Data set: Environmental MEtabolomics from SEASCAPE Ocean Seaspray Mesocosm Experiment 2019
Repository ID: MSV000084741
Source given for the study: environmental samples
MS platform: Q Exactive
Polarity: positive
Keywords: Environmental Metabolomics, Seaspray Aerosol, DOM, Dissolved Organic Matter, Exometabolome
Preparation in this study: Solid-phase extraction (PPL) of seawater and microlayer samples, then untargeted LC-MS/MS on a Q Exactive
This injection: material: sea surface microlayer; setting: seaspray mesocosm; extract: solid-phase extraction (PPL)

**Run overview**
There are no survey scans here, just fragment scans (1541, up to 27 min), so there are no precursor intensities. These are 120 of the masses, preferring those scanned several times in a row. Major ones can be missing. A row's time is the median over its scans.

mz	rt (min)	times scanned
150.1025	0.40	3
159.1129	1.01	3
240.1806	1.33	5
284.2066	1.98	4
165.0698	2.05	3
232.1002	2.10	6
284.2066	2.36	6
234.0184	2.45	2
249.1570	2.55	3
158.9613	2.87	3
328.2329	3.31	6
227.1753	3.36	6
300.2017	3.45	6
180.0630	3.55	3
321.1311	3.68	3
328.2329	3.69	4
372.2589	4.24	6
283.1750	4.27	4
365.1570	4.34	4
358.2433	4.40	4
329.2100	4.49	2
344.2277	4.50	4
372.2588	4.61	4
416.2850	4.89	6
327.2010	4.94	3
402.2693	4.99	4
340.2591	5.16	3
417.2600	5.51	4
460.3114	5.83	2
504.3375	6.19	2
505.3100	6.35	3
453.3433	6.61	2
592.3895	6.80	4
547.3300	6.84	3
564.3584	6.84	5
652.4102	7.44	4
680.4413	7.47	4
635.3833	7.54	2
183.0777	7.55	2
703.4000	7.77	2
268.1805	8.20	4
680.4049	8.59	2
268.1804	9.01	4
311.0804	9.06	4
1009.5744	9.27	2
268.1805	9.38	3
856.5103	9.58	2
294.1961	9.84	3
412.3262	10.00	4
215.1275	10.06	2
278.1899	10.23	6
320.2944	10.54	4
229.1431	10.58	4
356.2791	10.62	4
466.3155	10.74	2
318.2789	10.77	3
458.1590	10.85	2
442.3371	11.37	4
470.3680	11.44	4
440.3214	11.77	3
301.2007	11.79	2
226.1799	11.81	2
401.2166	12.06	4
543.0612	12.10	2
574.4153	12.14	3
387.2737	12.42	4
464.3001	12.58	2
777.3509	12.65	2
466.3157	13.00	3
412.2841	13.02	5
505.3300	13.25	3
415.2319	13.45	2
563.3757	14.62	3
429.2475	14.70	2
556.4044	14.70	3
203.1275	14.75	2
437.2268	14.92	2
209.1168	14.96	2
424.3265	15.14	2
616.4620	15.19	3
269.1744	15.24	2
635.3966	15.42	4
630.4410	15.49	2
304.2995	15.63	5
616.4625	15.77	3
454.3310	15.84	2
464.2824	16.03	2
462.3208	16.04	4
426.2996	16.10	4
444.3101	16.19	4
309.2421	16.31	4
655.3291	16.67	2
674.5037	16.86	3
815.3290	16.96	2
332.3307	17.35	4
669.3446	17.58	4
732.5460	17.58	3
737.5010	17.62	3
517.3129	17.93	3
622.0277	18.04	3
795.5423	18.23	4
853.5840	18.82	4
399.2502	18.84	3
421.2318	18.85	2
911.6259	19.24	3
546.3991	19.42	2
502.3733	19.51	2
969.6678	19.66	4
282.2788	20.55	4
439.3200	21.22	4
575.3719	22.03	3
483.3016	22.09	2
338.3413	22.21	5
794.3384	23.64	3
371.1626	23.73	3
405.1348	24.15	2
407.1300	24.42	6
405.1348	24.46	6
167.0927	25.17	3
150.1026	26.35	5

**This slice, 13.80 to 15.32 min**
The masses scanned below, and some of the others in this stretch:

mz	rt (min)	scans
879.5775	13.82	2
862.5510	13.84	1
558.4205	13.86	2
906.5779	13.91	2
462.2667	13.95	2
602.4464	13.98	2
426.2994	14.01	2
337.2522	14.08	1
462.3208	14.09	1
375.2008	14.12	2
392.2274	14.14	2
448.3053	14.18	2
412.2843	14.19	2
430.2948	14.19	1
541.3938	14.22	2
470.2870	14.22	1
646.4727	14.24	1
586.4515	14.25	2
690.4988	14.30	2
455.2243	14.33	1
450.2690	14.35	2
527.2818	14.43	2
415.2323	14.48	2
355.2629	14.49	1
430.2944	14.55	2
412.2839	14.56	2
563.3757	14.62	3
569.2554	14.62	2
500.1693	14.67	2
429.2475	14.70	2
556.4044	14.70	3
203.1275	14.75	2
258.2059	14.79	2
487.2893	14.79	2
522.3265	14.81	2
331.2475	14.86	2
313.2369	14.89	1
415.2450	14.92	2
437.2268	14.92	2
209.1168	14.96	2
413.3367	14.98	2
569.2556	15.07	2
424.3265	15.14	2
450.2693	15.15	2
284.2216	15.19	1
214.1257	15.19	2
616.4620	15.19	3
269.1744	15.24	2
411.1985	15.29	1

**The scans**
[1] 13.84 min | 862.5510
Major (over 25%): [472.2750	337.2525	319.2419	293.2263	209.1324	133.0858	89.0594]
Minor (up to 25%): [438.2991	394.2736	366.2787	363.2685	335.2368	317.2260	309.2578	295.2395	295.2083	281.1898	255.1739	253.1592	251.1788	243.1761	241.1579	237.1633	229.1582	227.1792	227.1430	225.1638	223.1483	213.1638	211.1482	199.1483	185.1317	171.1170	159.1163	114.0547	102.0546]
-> Small ions: 159.1163 C12H15+, 133.0858 C6H13O3+, 114.0547 C5H8NO2+, 102.0546 C4H8NO2+, 89.0594 C4H9O2+. No formula scored well. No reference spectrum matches.

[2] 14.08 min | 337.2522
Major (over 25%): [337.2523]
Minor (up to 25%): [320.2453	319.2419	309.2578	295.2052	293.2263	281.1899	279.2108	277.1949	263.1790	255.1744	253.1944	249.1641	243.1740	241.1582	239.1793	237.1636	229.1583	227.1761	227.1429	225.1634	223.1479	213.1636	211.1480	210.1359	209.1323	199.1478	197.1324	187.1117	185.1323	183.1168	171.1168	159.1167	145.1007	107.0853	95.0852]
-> Ion formula probably C24H33O+. (p = 0.84).
Fragment ions:
  337.2523 = C24H33O+ precursor
  319.2419 = C24H31+ (H2O lost)
  309.2578 = C23H33+ (CO lost)
  295.2052 = C21H27O+ (C3H6 lost)
  293.2263 = C22H29+ (C2H4O lost)
  281.1899 = C20H25O+ (C4H8 lost)
  277.1949 = C21H25+ (C3H8O lost)
  263.1790 = C20H23+ (C4H10O lost)
  255.1744 = C18H23O+ (C6H10 lost)
  253.1944 = C19H25+ (C5H8O lost)
  249.1641 = C19H21+ (C5H12O lost)
  243.1740 = C17H23O+ (C7H10 lost)
  241.1582 = C17H21O+ (C7H12 lost)
  239.1793 = C18H23+ (C6H10O lost)
  237.1636 = C18H21+
  229.1583 = C16H21O+
  227.1429 = C16H19O+
  225.1634 = C17H21+
  223.1479 = C17H19+
  213.1636 = C16H21+
  211.1480 = C16H19+
  209.1323 = C16H17+
  199.1478 = C15H19+
  197.1324 = C15H17+
  187.1117 = C13H15O+
  185.1323 = C14H17+
  183.1168 = C14H15+
  171.1168 = C13H15+
  159.1167 = C12H15+
  145.1007 = C11H13+
  107.0853 = C8H11+

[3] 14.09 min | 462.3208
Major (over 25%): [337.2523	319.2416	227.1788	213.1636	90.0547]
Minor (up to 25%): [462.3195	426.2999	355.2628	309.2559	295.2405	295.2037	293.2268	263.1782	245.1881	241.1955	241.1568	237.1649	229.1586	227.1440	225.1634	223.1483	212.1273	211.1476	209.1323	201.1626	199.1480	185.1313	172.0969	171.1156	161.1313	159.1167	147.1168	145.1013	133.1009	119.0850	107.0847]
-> Composition C27H44NO5+; not identified further. (p = 1.00). Class: Steroids and steroid derivatives.
Fragment ions:
  462.3195 = C27H44NO5+ precursor
  426.2999 = C27H40NO3+ (2 H2O lost)
  355.2628 = C24H35O2+
  337.2523 = C24H33O+
  319.2416 = C24H31+
  295.2405 = C22H31+
  241.1955 = C18H25+
  229.1586 = C16H21O+
  227.1788 = C17H23+
  225.1634 = C17H21+
  223.1483 = C17H19+
  213.1636 = C16H21+
  212.1273 = C11H18NO3+
  211.1476 = C16H19+
  209.1323 = C16H17+
  201.1626 = C15H21+
  199.1480 = C15H19+
  185.1313 = C14H17+
  172.0969 = C8H14NO3+
  171.1156 = C13H15+
  161.1313 = C12H17+
  159.1167 = C12H15+
  147.1168 = C11H15+
  145.1013 = C11H13+
  133.1009 = C10H13+
  119.0850 = C9H11+
  107.0847 = C8H11+
  90.0547 = C3H8NO2+

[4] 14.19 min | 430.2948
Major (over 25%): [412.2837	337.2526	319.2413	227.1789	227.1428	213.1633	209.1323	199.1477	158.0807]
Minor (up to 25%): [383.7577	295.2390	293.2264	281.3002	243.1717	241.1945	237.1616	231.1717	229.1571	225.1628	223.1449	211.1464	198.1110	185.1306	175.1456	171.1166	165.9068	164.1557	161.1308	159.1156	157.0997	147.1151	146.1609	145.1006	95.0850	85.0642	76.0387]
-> Composition C26H40NO4+; not identified further. (p = 1.00).
Fragment ions:
  412.2837 = C26H38NO3+ (H2O lost)
  337.2526 = C24H33O+ (C2H7NO3 lost)
  319.2413 = C24H31+
  293.2264 = C22H29+
  241.1945 = C18H25+
  227.1789 = C17H23+
  227.1428 = C16H19O+
  225.1628 = C17H21+
  213.1633 = C16H21+
  209.1323 = C16H17+
  199.1477 = C15H19+
  171.1166 = C13H15+
  159.1156 = C12H15+
  158.0807 = C7H12NO3+
  145.1006 = C11H13+
  95.0850 = C7H11+
  85.0642 = C5H9O+
  76.0387 = C2H6NO2+

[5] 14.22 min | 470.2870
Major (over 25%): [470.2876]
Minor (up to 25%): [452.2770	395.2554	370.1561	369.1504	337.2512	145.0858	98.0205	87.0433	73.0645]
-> Composition C26H41NNaO5+; not identified further. This ion alone may not settle the call. (p = 0.98).
Fragment ions:
  470.2876 = C26H41NNaO5+ precursor
  452.2770 = C26H39NNaO4+ (H2O lost)
  395.2554 = C24H36NaO3+ (C2H5NO2 lost)
  337.2512 = C24H33O+
  145.0858 = C7H13O3+
  98.0205 = C2H5NNaO2+
  87.0433 = C4H7O2+
  73.0645 = C4H9O+

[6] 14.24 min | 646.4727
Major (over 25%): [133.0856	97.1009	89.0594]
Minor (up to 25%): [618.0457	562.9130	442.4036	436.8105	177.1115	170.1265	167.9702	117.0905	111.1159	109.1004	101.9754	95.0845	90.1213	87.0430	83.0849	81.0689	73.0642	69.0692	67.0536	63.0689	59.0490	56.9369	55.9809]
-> Ion C31H68NO12+, likely [M+NH4]+ of C31H64O12; structure open. (p = 0.96).
Fragment ions:
  177.1115 = C8H17O4+
  133.0856 = C6H13O3+
  117.0905 = C6H13O2+
  111.1159 = C8H15+
  109.1004 = C8H13+
  97.1009 = C7H13+
  95.0845 = C7H11+
  89.0594 = C4H9O2+
  87.0430 = C4H7O2+
  83.0849 = C6H11+
  81.0689 = C6H9+
  73.0642 = C4H9O+
  69.0692 = C5H9+
  67.0536 = C5H7+
  59.0490 = C3H7O+
Structure candidates for C31H64O12 [M+NH4]+, most likely first:
  OCCCCCCCCCCCOCCOCCOCCOCCOCCOCCOCCOCCOCCOCCO (in silico) 0.04
  CCCCCCCCCC(O)COCCOCCOCCOCCOCCOCCOCCOCCOCCOCCO (in silico) 0.04
  CCCCCCCCCCC(O)OCCOCCOCCOCCOCCOCCOCCOCCOCCOCCO (in silico) 0.03
  none of these 0.89

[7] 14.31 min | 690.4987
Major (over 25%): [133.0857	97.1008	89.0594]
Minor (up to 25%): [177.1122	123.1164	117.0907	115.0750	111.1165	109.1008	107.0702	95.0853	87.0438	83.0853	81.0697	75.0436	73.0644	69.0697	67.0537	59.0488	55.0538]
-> Ion C33H72NO13+, likely [M+NH4]+ of C33H68O13; structure open. (p = 0.95). Class: Organooxygen compounds.
Fragment ions:
  177.1122 = C8H17O4+
  133.0857 = C6H13O3+
  123.1164 = C9H15+
  117.0907 = C6H13O2+
  111.1165 = C8H15+
  109.1008 = C8H13+
  107.0702 = C4H11O3+
  97.1008 = C7H13+
  95.0853 = C7H11+
  89.0594 = C4H9O2+
  87.0438 = C4H7O2+
  83.0853 = C6H11+
  81.0697 = C6H9+
  75.0436 = C3H7O2+
  73.0644 = C4H9O+
  69.0697 = C5H9+
  59.0488 = C3H7O+
Structure candidates for C33H68O13 [M+NH4]+, most likely first:
  OCCCCCCCCCCCOCCOCCOCCOCCOCCOCCOCCOCCOCCOCCOCCO (in silico) 0.11
  none of these 0.89

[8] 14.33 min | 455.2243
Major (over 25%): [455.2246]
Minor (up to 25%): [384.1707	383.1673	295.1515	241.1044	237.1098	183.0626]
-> Ion C21H36NaO9+, likely [M+Na]+ of C21H36O9; structure open. This ion alone may not settle the call. (p = 0.92).
Fragment ions:
  455.2246 = C21H36NaO9+ precursor
  383.1673 = C17H28NaO8+ (C4H8O lost)
  295.1515 = C14H24NaO5+
  241.1044 = C10H18NaO5+
  237.1098 = C11H18NaO4+
  183.0626 = C7H12NaO4+

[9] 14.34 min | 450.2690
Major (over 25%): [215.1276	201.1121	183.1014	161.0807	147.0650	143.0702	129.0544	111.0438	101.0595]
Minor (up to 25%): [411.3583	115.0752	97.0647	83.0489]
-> Comes out with scan 8, and the two masses fit one molecule, C21H36O9, as [M+Na]+ there and [M+NH4]+ here. The ion is then C21H40NO9+.
Fragment ions:
  215.1276 = C11H19O4+
  201.1121 = C10H17O4+
  183.1014 = C10H15O3+
  161.0807 = C7H13O4+
  147.0650 = C6H11O4+
  143.0702 = C7H11O3+
  129.0544 = C6H9O3+
  115.0752 = C6H11O2+
  111.0438 = C6H7O2+
  101.0595 = C5H9O2+
  83.0489 = C5H7O+

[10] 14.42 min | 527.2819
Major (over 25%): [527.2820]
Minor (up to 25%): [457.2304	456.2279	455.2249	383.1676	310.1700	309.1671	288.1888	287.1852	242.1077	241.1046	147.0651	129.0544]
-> Ion C25H44NaO10+, likely [M+Na]+ of C25H44O10; structure open. (p = 0.94).
Fragment ions:
  527.2820 = C25H44NaO10+ precursor
  455.2249 = C21H36NaO9+ (C4H8O lost)
  383.1676 = C17H28NaO8+
  309.1671 = C15H26NaO5+
  287.1852 = C15H27O5+
  241.1046 = C10H18NaO5+
  147.0651 = C6H11O4+
  129.0544 = C6H9O3+
Structure candidates for C25H44O10 [M+Na]+, most likely first:
  CCC(O)COC(=O)CCCCC(=O)OCC(C)(C)COC(=O)CCCCC(=O)OCC(O)CC (in silico) 0.09
  CC(C)(COC(=O)CCCCC(=O)OCCCCO)COC(=O)CCCCC(=O)OCCCCO (in silico) 0.03
  none of these 0.88

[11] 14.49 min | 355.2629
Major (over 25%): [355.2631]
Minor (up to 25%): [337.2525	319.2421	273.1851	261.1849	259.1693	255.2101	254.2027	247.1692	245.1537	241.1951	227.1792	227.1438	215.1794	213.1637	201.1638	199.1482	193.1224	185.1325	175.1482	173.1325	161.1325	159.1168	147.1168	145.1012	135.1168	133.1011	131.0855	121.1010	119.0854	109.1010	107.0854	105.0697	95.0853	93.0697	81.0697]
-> Composition C24H35O2+; not identified further. (p = 1.00). Class: Steroids and steroid derivatives.
Fragment ions:
  355.2631 = C24H35O2+ precursor
  337.2525 = C24H33O+ (H2O lost)
  319.2421 = C24H31+ (2 H2O lost)
  273.1851 = C18H25O2+ (C6H10 lost)
  261.1849 = C17H25O2+ (C7H10 lost)
  259.1693 = C17H23O2+ (C7H12 lost)
  255.2101 = C19H27+
  254.2027 = C19H26+•
  247.1692 = C16H23O2+
  245.1537 = C16H21O2+
  241.1951 = C18H25+
  227.1792 = C17H23+
  215.1794 = C16H23+
  213.1637 = C16H21+
  201.1638 = C15H21+
  199.1482 = C15H19+
  193.1224 = C12H17O2+
  185.1325 = C14H17+
  175.1482 = C13H19+
  173.1325 = C13H17+
  161.1325 = C12H17+
  159.1168 = C12H15+
  147.1168 = C11H15+
  145.1012 = C11H13+
  135.1168 = C10H15+
  133.1011 = C10H13+
  131.0855 = C10H11+
  121.1010 = C9H13+
  119.0854 = C9H11+
  109.1010 = C8H13+
  107.0854 = C8H11+
  105.0697 = C8H9+
  95.0853 = C7H11+
  93.0697 = C7H9+
  81.0697 = C6H9+

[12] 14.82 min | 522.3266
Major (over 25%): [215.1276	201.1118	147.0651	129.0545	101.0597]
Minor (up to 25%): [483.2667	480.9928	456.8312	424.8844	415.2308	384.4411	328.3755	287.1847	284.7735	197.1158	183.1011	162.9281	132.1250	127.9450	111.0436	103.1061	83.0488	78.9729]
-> Ion C25H48NO10+, likely [M+NH4]+ of C25H44O10; structure open. (p = 0.94).
Fragment ions:
  287.1847 = C15H27O5+
  215.1276 = C11H19O4+
  201.1118 = C10H17O4+
  183.1011 = C10H15O3+
  147.0651 = C6H11O4+
  129.0545 = C6H9O3+
  111.0436 = C6H7O2+
  101.0597 = C5H9O2+
  83.0488 = C5H7O+

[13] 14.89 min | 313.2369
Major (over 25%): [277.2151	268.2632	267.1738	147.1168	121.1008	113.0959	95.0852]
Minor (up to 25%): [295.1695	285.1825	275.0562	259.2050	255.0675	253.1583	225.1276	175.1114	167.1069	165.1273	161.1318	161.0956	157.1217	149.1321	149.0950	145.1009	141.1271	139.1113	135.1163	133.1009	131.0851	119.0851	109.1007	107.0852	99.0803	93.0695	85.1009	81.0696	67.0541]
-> Ion C18H33O4+, likely [M+H]+ of C18H32O4; structure open. (p = 0.72).
Fragment ions:
  277.2151 = C18H29O2+ (2 H2O lost)
  259.2050 = C18H27O+ (3 H2O lost)
  167.1069 = C10H15O2+
  165.1273 = C11H17O+
  161.1318 = C12H17+
  161.0956 = C11H13O+
  157.1217 = C9H17O2+
  149.1321 = C11H17+
  149.0950 = C10H13O+
  147.1168 = C11H15+
  145.1009 = C11H13+
  141.1271 = C9H17O+
  139.1113 = C9H15O+
  135.1163 = C10H15+
  133.1009 = C10H13+
  131.0851 = C10H11+
  121.1008 = C9H13+
  119.0851 = C9H11+
  113.0959 = C7H13O+
  109.1007 = C8H13+
  107.0852 = C8H11+
  99.0803 = C6H11O+
  95.0852 = C7H11+
  93.0695 = C7H9+
  85.1009 = C6H13+
  81.0696 = C6H9+
  67.0541 = C5H7+

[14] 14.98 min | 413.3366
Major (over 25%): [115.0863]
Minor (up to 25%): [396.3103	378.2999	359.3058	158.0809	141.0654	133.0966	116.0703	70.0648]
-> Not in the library, but it fragments like FA 16:1 amide of ornithine offset by +44.0262 = +C2H4O. Likely C23H44N2O4, observed as [M+H]+. The link is tentative.
Fragment ions:
  396.3103 = C23H42NO4+ (NH3 lost)
  133.0966 = C5H13N2O2+
  116.0703 = C5H10NO2+
  115.0863 = C5H11N2O+
  70.0648 = C4H8N+

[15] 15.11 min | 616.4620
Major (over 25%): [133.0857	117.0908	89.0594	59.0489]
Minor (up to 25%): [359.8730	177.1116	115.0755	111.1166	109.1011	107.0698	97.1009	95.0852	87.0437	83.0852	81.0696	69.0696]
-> Ion C30H66NO11+, likely [M+NH4]+ of C30H62O11; structure open. (p = 0.94). Class: Organooxygen compounds.
Fragment ions:
  177.1116 = C8H17O4+
  133.0857 = C6H13O3+
  117.0908 = C6H13O2+
  115.0755 = C6H11O2+
  111.1166 = C8H15+
  109.1011 = C8H13+
  107.0698 = C4H11O3+
  97.1009 = C7H13+
  95.0852 = C7H11+
  89.0594 = C4H9O2+
  87.0437 = C4H7O2+
  83.0852 = C6H11+
  81.0696 = C6H9+
  69.0696 = C5H9+
  59.0489 = C3H7O+
Structure candidates for C30H62O11 [M+NH4]+, most likely first:
  CCCCCCCCCCC(O)COCCOCCOCCOCCOCCOCCOCCOCCOCCO 0.09
  CCCCCCCCOCC(C)OCC(C)OCCOCCOCCOCCOCCOCCOCCOCCO (in silico) 0.09
  none of these 0.82

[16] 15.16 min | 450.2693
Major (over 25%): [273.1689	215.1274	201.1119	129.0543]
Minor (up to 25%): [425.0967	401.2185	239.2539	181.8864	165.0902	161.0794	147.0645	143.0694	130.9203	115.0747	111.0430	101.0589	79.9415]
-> Ion C21H40NO9+, likely [M+NH4]+ of C21H36O9; structure open. (p = 0.97).
Fragment ions:
  273.1689 = C14H25O5+
  215.1274 = C11H19O4+
  201.1119 = C10H17O4+
  147.0645 = C6H11O4+
  143.0694 = C7H11O3+
  129.0543 = C6H9O3+
  115.0747 = C6H11O2+
  111.0430 = C6H7O2+
  101.0589 = C5H9O2+

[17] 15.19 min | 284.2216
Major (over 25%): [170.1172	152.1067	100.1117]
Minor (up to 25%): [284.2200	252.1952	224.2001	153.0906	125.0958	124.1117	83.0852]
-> Composition C16H30NO3+; not identified further. (p = 1.00).
Fragment ions:
  284.2200 = C16H30NO3+ precursor
  252.1952 = C15H26NO2+ (CH4O lost)
  170.1172 = C9H16NO2+
  152.1067 = C9H14NO+
  125.0958 = C8H13O+
  124.1117 = C8H14N+
  100.1117 = C6H14N+
  83.0852 = C6H11+

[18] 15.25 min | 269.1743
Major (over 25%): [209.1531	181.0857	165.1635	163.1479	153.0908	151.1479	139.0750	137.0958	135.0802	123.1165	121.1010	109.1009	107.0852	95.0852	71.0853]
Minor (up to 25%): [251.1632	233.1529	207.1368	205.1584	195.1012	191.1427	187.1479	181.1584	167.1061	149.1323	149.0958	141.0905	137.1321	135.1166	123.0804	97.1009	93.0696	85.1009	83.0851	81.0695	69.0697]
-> Composition C15H25O4+; not identified further. (p = 1.00).
Fragment ions:
  251.1632 = C15H23O3+ (H2O lost)
  233.1529 = C15H21O2+ (2 H2O lost)
  209.1531 = C13H21O2+ (C2H4O2 lost)
  207.1368 = C13H19O2+ (C2H6O2 lost)
  205.1584 = C14H21O+ (CH2O2 + H2O lost)
  195.1012 = C11H15O3+ (C4H10O lost)
  191.1427 = C13H19O+ (C2H6O3 lost)
  187.1479 = C14H19+
  181.1584 = C12H21O+ (C3H4O3 lost)
  181.0857 = C10H13O3+ (C5H12O lost)
  167.1061 = C10H15O2+
  165.1635 = C12H21+
  163.1479 = C12H19+
  153.0908 = C9H13O2+
  151.1479 = C11H19+
  149.1323 = C11H17+
  149.0958 = C10H13O+
  141.0905 = C8H13O2+
  139.0750 = C8H11O2+
  137.1321 = C10H17+
  137.0958 = C9H13O+
  135.1166 = C10H15+
  135.0802 = C9H11O+
  123.1165 = C9H15+
  123.0804 = C8H11O+
  121.1010 = C9H13+
  109.1009 = C8H13+
  107.0852 = C8H11+
  97.1009 = C7H13+
  95.0852 = C7H11+
  93.0696 = C7H9+
  85.1009 = C6H13+
  83.0851 = C6H11+
  81.0695 = C6H9+
  71.0853 = C5H11+
  69.0697 = C5H9+

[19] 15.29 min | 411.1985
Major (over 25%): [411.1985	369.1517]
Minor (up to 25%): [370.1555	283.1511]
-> Ion C19H32NaO8+, likely [M+Na]+ of C19H32O8; structure open. (p = 0.96).
Fragment ions:
  411.1985 = C19H32NaO8+ precursor
  369.1517 = C16H26NaO8+ (C3H6 lost)
  283.1511 = C13H24NaO5+

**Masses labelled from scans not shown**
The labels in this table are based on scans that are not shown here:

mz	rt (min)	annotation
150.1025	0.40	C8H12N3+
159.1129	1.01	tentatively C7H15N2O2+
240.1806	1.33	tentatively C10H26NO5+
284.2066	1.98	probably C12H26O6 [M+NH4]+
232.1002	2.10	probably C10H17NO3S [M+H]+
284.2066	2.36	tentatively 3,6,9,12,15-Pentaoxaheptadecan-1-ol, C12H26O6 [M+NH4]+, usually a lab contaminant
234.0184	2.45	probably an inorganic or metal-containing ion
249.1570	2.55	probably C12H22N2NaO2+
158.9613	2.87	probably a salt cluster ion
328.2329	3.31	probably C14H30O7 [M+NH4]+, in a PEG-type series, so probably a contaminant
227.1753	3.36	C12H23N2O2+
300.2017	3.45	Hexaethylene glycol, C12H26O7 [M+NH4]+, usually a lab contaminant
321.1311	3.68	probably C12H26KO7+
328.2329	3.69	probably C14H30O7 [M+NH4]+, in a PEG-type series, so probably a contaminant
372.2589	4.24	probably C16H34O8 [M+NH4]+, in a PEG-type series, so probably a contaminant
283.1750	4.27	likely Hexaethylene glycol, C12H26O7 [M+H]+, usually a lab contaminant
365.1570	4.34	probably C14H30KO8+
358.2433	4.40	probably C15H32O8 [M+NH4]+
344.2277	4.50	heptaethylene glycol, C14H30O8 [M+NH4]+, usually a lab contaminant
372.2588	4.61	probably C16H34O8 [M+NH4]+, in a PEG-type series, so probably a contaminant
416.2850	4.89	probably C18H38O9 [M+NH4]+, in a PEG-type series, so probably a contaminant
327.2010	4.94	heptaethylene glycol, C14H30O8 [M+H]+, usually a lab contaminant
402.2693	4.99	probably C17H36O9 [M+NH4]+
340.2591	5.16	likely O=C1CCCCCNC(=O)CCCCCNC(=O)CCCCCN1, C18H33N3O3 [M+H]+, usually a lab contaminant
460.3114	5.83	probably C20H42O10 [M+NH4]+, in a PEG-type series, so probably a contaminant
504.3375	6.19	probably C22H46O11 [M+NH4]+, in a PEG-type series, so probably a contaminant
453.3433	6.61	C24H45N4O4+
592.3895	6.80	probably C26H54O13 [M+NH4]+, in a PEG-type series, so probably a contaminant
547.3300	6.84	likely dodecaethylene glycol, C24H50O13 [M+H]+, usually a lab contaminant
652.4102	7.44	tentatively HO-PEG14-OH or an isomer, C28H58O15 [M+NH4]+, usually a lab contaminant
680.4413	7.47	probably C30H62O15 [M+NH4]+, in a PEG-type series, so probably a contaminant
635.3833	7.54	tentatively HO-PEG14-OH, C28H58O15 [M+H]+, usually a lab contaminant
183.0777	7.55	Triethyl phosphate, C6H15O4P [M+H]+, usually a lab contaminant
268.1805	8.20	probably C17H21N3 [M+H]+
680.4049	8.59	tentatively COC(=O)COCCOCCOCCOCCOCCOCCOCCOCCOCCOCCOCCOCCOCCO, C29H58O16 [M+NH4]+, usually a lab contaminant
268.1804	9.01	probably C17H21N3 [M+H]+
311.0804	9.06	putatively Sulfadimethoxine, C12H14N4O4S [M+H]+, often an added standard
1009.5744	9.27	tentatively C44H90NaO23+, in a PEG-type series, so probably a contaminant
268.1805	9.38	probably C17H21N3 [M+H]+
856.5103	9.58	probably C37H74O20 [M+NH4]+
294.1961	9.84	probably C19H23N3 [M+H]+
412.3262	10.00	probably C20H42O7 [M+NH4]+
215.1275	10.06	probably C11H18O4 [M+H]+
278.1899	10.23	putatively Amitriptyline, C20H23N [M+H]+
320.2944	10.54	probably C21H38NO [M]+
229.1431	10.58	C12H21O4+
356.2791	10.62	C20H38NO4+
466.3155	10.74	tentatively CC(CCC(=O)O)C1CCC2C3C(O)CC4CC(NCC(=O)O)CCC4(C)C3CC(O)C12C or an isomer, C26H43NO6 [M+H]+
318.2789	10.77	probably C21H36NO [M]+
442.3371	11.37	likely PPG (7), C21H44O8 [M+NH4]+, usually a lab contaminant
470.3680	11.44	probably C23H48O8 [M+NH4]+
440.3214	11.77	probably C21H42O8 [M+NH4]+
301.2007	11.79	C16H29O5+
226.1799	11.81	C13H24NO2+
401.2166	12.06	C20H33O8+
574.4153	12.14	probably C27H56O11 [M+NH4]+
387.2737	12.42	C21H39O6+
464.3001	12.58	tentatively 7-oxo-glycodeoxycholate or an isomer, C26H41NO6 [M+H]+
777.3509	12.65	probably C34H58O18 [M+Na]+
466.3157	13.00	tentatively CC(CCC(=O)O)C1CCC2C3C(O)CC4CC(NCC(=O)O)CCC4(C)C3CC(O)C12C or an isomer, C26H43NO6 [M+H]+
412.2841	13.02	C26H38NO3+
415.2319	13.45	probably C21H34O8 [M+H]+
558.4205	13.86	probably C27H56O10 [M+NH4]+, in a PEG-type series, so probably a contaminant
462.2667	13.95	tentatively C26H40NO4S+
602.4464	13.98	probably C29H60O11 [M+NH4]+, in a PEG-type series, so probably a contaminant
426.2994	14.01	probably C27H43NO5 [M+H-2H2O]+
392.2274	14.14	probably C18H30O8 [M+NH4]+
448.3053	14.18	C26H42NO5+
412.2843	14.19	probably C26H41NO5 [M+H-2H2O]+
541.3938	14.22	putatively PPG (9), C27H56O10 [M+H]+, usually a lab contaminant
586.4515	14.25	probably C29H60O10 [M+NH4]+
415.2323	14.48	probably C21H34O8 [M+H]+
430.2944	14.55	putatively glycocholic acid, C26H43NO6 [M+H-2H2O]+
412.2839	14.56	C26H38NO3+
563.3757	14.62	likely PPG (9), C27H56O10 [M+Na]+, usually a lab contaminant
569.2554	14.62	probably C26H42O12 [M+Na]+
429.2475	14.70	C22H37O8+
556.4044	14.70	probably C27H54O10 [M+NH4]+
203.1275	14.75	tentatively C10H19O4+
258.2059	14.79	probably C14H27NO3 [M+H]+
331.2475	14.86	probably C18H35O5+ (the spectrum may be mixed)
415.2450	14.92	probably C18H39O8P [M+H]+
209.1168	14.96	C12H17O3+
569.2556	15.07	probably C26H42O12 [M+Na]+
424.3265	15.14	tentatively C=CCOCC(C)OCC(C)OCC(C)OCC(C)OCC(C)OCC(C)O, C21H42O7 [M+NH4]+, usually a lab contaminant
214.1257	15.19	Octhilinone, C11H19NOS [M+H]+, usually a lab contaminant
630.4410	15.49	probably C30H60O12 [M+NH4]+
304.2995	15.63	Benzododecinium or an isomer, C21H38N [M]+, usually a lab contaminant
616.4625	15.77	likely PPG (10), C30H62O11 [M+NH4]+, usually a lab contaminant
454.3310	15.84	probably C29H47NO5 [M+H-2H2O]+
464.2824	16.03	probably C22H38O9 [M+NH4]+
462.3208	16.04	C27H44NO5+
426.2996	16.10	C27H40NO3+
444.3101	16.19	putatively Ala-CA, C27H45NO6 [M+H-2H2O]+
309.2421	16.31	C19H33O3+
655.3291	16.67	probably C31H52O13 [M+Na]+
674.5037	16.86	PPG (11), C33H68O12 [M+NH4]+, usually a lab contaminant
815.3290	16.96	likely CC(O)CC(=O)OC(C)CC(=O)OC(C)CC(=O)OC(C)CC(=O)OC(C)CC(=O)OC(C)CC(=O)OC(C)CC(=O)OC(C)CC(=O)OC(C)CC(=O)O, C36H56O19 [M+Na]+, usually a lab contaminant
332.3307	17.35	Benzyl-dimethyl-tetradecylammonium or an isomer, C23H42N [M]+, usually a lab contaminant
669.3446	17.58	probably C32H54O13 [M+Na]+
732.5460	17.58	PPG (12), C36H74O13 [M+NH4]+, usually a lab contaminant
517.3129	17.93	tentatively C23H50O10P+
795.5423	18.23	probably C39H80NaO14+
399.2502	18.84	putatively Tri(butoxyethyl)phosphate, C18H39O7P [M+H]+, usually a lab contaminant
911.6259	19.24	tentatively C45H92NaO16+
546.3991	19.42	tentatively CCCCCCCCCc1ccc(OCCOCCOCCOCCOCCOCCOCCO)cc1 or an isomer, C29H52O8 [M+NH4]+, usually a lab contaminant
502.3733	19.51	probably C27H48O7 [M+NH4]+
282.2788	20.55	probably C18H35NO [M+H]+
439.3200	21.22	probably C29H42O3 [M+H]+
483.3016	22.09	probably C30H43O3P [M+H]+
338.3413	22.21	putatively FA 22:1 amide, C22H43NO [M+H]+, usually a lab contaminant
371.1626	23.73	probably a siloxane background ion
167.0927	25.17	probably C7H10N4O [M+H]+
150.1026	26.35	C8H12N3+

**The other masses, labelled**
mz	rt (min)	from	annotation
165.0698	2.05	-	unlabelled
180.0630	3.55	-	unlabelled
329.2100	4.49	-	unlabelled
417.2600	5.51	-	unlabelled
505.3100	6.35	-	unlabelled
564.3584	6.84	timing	probably [M+NH4]+ of the molecule that gives 547.3300 (likely dodecaethylene glycol), usually a lab contaminant
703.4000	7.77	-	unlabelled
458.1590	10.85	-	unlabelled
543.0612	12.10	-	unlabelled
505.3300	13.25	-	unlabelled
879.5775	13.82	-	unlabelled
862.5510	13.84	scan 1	unlabelled
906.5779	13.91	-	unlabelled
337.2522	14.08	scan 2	tentatively C24H33O+
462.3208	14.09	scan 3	C27H44NO5+
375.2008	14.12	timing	probably [M+H]+ of the molecule that gives 392.2274 (C18H30O8)
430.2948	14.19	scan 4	C26H40NO4+
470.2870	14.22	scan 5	probably C26H41NNaO5+
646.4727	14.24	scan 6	probably C31H64O12 [M+NH4]+, in a PEG-type series, so probably a contaminant
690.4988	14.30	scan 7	probably C33H68O13 [M+NH4]+, in a PEG-type series, so probably a contaminant
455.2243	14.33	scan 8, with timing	probably [M+Na]+ of the molecule that gives 450.2690 (C21H36O9)
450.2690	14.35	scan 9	probably C21H36O9 [M+NH4]+
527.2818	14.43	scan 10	probably C25H44O10 [M+Na]+
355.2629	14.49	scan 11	C24H35O2+
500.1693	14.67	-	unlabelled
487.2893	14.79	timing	probably [M+H-H2O]+ of the molecule that gives 522.3265 (C25H44O10)
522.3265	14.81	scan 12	probably C25H44O10 [M+NH4]+
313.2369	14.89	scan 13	probably C18H32O4 [M+H]+
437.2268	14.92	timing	probably [M+Na]+ of the molecule that gives 415.2450 (C18H39O8P)
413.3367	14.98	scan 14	probably C23H44N2O4 [M+H]+
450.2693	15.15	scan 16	probably C21H36O9 [M+NH4]+
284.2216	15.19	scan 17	C16H30NO3+
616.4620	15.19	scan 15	probably C30H62O11 [M+NH4]+
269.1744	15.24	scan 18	C15H25O4+
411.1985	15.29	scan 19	probably C19H32O8 [M+Na]+
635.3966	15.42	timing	probably [M+Na]+ of the molecule that gives 630.4410 (C30H60O12)
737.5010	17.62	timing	probably [M+Na]+ of the molecule that gives 732.5460 (PPG (12)), usually a lab contaminant
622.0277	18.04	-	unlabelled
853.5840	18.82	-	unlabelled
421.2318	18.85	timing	probably [M+Na]+ of the molecule that gives 399.2502 (putatively Tri(butoxyethyl)phosphate), usually a lab contaminant
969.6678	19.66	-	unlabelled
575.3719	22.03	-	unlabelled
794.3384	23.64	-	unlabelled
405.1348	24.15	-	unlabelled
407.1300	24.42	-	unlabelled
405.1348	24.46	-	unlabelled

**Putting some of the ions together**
- At 6.84 min, 2 masses probably come from one molecule, likely dodecaethylene glycol (C24H50O13), usually a lab contaminant: 547.3300 [M+H]+ and 564.3584 [M+NH4]+.
- At 14.14 min, 2 masses probably come from one molecule, C18H30O8: 392.2274 [M+NH4]+ and 375.2008 [M+H]+.
- At 14.35 min, 2 masses probably come from one molecule, C21H36O9: 450.2690 [M+NH4]+ and 455.2243 [M+Na]+.
- At 14.81 min, 2 masses probably come from one molecule, C25H44O10: 522.3265 [M+NH4]+ and 487.2893 [M+H-H2O]+.
- At 14.92 min, 2 masses probably come from one molecule, C18H39O8P: 415.2450 [M+H]+ and 437.2268 [M+Na]+.
- At 15.49 min, 2 masses probably come from one molecule, C30H60O12: 630.4410 [M+NH4]+ and 635.3966 [M+Na]+.
- At 17.58 min, 2 masses probably come from one molecule, PPG (12) (C36H74O13), usually a lab contaminant: 732.5460 [M+NH4]+ and 737.5010 [M+Na]+.
- At 18.84 min, 2 masses probably come from one molecule, putatively Tri(butoxyethyl)phosphate (C18H39O7P), usually a lab contaminant: 399.2502 [M+H]+ and 421.2318 [M+Na]+.